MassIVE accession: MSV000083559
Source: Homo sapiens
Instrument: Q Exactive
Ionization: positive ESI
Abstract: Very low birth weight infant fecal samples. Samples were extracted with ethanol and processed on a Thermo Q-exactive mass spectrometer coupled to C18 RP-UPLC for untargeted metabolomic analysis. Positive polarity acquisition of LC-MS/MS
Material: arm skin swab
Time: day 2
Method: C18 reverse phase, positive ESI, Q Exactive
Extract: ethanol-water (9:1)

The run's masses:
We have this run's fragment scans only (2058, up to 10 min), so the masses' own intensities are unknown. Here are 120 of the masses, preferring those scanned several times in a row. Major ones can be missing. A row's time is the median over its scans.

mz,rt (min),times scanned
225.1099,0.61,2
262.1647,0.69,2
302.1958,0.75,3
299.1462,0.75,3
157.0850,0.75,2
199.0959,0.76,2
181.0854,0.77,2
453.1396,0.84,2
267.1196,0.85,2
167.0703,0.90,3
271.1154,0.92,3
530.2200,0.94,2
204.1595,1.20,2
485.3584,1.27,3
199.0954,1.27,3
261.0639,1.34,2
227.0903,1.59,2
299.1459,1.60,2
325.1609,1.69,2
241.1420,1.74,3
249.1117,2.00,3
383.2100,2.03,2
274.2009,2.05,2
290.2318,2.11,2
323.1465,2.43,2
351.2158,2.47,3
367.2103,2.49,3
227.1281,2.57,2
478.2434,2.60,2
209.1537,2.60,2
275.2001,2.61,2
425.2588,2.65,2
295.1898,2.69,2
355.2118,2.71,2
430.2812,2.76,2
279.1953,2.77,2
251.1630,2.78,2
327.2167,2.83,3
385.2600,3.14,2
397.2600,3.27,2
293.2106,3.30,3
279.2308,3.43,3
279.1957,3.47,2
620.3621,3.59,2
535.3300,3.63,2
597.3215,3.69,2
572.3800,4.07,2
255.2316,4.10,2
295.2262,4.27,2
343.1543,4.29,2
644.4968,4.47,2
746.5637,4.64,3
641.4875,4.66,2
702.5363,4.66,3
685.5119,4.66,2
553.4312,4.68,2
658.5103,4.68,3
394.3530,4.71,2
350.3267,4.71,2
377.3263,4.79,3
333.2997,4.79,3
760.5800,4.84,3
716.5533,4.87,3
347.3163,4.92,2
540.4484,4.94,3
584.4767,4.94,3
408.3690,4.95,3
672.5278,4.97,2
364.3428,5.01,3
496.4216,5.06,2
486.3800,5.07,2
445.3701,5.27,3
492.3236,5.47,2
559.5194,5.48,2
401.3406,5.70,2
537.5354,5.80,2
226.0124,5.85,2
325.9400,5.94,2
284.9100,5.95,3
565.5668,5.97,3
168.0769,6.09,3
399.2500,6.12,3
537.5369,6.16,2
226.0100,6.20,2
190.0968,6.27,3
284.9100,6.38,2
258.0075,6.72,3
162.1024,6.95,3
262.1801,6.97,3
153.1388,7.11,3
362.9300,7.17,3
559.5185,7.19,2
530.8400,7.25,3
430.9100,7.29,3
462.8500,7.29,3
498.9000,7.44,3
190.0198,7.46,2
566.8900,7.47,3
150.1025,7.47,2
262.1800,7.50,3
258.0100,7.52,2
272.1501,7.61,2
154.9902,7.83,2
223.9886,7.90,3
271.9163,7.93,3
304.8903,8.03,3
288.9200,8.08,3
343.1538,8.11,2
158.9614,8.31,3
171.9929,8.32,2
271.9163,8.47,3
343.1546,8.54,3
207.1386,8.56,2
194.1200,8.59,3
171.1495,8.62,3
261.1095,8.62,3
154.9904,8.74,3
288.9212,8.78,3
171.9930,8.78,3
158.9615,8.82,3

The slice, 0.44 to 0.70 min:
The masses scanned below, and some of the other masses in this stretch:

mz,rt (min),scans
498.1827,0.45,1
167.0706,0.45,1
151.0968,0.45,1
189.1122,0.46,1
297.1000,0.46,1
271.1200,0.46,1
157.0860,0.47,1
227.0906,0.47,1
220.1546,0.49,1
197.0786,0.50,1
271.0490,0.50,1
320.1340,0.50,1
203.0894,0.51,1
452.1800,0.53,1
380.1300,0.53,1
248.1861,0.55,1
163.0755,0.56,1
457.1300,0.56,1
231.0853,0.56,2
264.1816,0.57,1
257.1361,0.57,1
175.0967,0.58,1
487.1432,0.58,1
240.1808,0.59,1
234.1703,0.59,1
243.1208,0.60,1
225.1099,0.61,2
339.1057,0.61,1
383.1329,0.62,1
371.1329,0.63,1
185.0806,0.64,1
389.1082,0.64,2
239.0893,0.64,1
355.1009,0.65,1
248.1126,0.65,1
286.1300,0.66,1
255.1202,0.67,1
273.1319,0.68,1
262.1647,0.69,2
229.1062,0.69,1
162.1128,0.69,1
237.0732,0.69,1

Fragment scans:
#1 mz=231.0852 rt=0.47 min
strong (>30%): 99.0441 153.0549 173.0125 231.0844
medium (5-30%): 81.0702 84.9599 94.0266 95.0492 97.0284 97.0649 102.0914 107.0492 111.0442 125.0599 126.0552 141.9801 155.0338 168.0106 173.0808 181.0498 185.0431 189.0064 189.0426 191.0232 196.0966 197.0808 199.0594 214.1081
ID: Ion formula C8H16NaO6+; adduct and structure open. This scan alone may not settle the call.

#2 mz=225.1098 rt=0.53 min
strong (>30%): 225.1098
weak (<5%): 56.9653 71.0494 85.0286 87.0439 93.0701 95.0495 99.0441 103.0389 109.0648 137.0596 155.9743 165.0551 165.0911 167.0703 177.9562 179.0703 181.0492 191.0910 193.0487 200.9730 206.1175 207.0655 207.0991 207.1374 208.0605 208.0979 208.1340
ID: Tentative composition C10H18NaO4+. This scan alone may not settle the call.

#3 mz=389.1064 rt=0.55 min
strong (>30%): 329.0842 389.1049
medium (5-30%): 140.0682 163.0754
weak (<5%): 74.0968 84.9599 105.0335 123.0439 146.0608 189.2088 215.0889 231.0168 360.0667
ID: Ion C14H22NaO11+, likely [M+Na]+ of C14H22O11; structure open. Another ion of the same compound would help confirm this. Estimated probability 0.84.
Peaks: m/z 389.1049 C14H22NaO11+ (precursor); m/z 329.0842 C12H18NaO9+ (loss of C2H4O2); m/z 215.0889 C8H16NaO5+ (loss of C6H6O6); m/z 163.0754 C10H11O2+; m/z 123.0439 C7H7O2+; m/z 105.0335 C7H5O+

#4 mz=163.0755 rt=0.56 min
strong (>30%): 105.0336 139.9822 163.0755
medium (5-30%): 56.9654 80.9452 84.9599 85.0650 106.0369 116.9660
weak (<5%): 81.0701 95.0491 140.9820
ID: Ion formula C10H11O2+; adduct and structure open. Estimated probability 1.00.
Peaks: m/z 163.0755 C10H11O2+ (precursor); m/z 105.0336 C7H5O+ (loss of C3H6O)

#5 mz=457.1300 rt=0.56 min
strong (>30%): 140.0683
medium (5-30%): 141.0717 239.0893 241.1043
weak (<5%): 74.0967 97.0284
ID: Ion formula C18H26NaO12+; adduct and structure open. Another ion of the same compound would help confirm this. Much of the strong signal is not assigned to this ion.

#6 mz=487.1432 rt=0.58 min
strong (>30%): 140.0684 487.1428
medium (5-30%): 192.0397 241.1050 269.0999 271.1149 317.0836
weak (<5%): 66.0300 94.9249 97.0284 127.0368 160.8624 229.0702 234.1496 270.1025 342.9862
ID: Tentative composition C19H28NaO13+. Estimated probability 0.52.
Peaks: m/z 487.1428 C19H28NaO13+ (precursor); m/z 317.0836 C11H18NaO9+ (loss of C8H10O4); m/z 271.1149 C11H20NaO6+; m/z 269.0999 C11H18NaO6+; m/z 241.1050 C10H18NaO5+; m/z 229.0702 C10H13O6+; m/z 192.0397 C8H9NaO4+•; m/z 127.0368 C4H8NaO3+; m/z 97.0284 C5H5O2+

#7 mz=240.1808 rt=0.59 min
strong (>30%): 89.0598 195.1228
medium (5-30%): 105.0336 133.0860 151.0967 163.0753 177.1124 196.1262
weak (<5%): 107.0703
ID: [M+NH4]+ of C10H22O5, probably 3,6,9,12-Tetraoxatetradecan-1-ol, CCOCCOCCOCCOCCO. Estimated probability 0.73. Class: Organooxygen compounds.
Chance of each structure for C10H22O5 [M+NH4]+: 3,6,9,12-Tetraoxatetradecan-1-ol, CCOCCOCCOCCOCCO (0.73); something else (0.27)
Peaks: m/z 195.1228 C8H19O5+ (loss of C2H7N); m/z 177.1124 C8H17O4+; m/z 151.0967 C6H15O4+ from *OCCOCCOCCO; m/z 107.0703 C4H11O3+ from *OCCOCCO; m/z 89.0598 C4H9O2+

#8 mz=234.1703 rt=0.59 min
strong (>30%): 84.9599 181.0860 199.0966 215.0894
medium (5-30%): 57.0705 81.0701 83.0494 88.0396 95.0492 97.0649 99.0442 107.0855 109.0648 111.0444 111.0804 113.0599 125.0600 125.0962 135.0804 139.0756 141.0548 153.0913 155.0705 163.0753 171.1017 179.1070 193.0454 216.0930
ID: Tentative composition C11H24NO4+.

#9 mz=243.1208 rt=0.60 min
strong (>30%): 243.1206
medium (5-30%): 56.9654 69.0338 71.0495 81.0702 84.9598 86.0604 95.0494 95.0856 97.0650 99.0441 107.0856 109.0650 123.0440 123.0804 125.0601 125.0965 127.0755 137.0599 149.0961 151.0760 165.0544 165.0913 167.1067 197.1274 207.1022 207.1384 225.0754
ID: Low-mass fragments fit 107.0856 C8H11+, 86.0604 C4H8NO+, 81.0702 C6H9+.

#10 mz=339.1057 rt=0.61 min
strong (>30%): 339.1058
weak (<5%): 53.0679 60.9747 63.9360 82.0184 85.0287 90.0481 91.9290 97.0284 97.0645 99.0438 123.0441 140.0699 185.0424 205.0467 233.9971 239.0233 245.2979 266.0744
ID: Tentative composition C14H20NaO8+. Estimated probability 0.84.
Peaks: m/z 339.1058 C14H20NaO8+ (precursor); m/z 266.0744 C11H15NaO6+•; m/z 205.0467 C9H10NaO4+ (loss of C5H10O4); m/z 185.0424 C6H10NaO5+ (loss of C8H10O3); m/z 123.0441 C7H7O2+; m/z 99.0438 C5H7O2+; m/z 97.0645 C6H9O+; m/z 97.0284 C5H5O2+; m/z 85.0287 C4H5O2+

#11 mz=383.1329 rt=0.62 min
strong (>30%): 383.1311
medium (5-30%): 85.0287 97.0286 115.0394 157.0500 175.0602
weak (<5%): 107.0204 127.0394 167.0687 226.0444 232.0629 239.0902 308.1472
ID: Tentative composition C16H24NaO9+. This scan alone may not settle the call. Estimated probability 0.68.
Peaks: m/z 383.1311 C16H24NaO9+ (precursor); m/z 175.0602 C7H11O5+; m/z 167.0687 C7H12NaO3+; m/z 157.0500 C7H9O4+; m/z 127.0394 C6H7O3+; m/z 115.0394 C5H7O3+; m/z 97.0286 C5H5O2+; m/z 85.0287 C4H5O2+

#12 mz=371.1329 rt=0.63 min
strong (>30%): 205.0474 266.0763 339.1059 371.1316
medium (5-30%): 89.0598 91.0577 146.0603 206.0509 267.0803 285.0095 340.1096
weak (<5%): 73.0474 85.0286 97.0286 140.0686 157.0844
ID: Precursor loses CH4O to 339.1059. Low-mass fragments fit 89.0598 C4H9O2+.

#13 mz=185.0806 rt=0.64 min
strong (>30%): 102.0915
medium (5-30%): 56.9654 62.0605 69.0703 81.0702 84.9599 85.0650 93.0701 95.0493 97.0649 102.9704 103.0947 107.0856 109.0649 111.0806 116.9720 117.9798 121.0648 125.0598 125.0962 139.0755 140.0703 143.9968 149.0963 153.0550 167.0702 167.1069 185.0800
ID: Ion formula C9H13O4+; adduct and structure open. Much of the strong signal is not assigned to this ion.

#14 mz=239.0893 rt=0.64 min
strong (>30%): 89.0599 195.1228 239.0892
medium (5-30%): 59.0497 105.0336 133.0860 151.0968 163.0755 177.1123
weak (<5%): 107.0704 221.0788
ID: Tentative composition C10H16NaO5+. This scan alone may not settle the call. Estimated probability 0.75.
Peaks: m/z 239.0892 C10H16NaO5+ (precursor); m/z 163.0755 C10H11O2+; m/z 151.0968 C6H15O4+ (loss of C4HNaO); m/z 133.0860 C6H13O3+ (loss of C4H3NaO2); m/z 107.0704 C4H11O3+ (loss of C6H5NaO2); m/z 105.0336 C7H5O+; m/z 89.0599 C4H9O2+ (loss of C6H7NaO3); m/z 59.0497 C3H7O+ (loss of C7H9NaO4)

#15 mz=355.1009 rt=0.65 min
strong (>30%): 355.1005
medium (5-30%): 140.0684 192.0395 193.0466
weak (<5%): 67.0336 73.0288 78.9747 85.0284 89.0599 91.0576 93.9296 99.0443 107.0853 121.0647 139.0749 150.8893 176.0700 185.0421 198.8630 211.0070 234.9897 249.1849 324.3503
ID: Tentative composition C14H20NaO9+. Estimated probability 0.64.
Chance of each structure for C14H20O9 [M+Na]+: COc1ccc(O)c(OC2OC(CO)C(O)C(O)C2O)c1OC (0.12); Koaburaside, COc1cc(OC2OC(CO)C(O)C(O)C2O)cc(OC)c1O (0.05); something else (0.83)
Peaks: m/z 355.1005 C14H20NaO9+ (precursor); m/z 193.0466 C8H10NaO4+ (loss of C6H10O5); m/z 192.0395 C8H9NaO4+•; m/z 185.0421 C6H10NaO5+ (loss of C8H10O4); m/z 139.0749 C8H11O2+; m/z 121.0647 C8H9O+; m/z 107.0853 C8H11+; m/z 99.0443 C5H7O2+; m/z 89.0599 C4H9O2+; m/z 85.0284 C4H5O2+; m/z 73.0288 C3H5O2+

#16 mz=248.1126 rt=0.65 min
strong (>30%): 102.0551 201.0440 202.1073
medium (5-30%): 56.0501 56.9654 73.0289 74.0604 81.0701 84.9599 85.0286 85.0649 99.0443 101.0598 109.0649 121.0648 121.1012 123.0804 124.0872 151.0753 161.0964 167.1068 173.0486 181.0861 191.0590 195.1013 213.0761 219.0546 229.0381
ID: Tentative composition C10H18NO6+. Estimated probability 0.69.
Peaks: m/z 213.0761 C10H13O5+ (loss of H2O + NH3); m/z 202.1073 C9H16NO4+ (loss of CH2O2); m/z 151.0753 C9H11O2+; m/z 121.0648 C8H9O+; m/z 109.0649 C7H9O+ (loss of C3H9NO5); m/z 102.0551 C4H8NO2+ (loss of C6H10O4); m/z 101.0598 C5H9O2+ (loss of C5H9NO4); m/z 99.0443 C5H7O2+ (loss of C5H11NO4); m/z 85.0649 C5H9O+ (loss of C5H9NO5); m/z 85.0286 C4H5O2+ (loss of C6H13NO4); m/z 81.0701 C6H9+ (loss of C4H9NO6); m/z 74.0604 C3H8NO+ (loss of C7H10O5); m/z 73.0289 C3H5O2+ (loss of C7H13NO4); m/z 56.0501 C3H6N+ (loss of C7H12O6)

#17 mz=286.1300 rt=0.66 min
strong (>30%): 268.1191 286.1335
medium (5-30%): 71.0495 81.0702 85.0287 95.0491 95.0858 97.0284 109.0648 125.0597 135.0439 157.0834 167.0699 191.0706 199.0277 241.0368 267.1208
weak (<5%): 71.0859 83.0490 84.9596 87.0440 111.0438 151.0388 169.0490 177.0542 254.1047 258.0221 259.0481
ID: Precursor loses H2O to 268.1191, CH4O to 254.1047. Low-mass fragments fit 95.0858 C7H11+, 87.0440 C4H7O2+, 85.0287 C4H5O2+, 81.0702 C6H9+, 71.0859 C5H11+.

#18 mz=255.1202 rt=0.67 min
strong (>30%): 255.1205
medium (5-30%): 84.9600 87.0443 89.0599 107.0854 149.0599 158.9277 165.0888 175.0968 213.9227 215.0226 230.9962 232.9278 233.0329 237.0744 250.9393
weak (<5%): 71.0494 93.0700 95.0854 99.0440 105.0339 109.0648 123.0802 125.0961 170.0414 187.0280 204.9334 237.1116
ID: Tentative composition C11H20NaO5+. This scan alone may not settle the call.

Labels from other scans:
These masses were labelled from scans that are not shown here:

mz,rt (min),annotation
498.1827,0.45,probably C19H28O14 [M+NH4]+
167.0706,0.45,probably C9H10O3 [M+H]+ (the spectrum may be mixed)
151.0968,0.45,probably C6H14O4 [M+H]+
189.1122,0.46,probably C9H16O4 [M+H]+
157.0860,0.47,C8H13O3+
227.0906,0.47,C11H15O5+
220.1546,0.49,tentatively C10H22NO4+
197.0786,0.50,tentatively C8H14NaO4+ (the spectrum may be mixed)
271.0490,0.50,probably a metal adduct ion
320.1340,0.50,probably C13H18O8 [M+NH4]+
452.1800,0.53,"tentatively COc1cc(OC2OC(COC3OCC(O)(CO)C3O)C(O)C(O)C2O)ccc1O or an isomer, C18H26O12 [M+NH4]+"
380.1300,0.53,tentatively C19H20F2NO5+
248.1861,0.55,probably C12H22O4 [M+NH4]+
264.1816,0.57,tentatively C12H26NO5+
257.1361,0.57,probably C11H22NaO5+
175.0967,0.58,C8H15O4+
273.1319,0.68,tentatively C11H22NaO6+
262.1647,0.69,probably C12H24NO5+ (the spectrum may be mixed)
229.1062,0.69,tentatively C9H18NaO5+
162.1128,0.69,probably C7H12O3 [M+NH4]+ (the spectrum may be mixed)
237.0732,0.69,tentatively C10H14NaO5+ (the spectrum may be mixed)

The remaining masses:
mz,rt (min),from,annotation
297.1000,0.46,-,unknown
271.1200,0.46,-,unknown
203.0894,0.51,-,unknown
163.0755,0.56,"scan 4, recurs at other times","C10H11O2+ (perhaps background, or a peak's tail)"
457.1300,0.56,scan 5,probably C18H26NaO12+ (the spectrum may be mixed)
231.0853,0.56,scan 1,probably C8H16NaO6+
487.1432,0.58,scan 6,tentatively C19H28NaO13+
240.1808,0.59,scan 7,"likely 3,6,9,12-Tetraoxatetradecan-1-ol, C10H22O5 [M+NH4]+, usually a lab contaminant"
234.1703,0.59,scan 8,tentatively C11H24NO4+
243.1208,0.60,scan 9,unknown
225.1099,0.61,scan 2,tentatively C10H18NaO4+
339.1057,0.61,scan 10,tentatively C14H20NaO8+
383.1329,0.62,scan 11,tentatively C16H24NaO9+
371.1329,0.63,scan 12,unknown
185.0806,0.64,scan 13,probably C9H13O4+ (the spectrum may be mixed)
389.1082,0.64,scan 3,probably C14H22O11 [M+Na]+
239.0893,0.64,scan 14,tentatively C10H16NaO5+
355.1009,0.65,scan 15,tentatively C14H20NaO9+
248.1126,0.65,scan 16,tentatively C10H18NO6+
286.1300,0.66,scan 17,unknown
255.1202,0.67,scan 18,tentatively C11H20NaO5+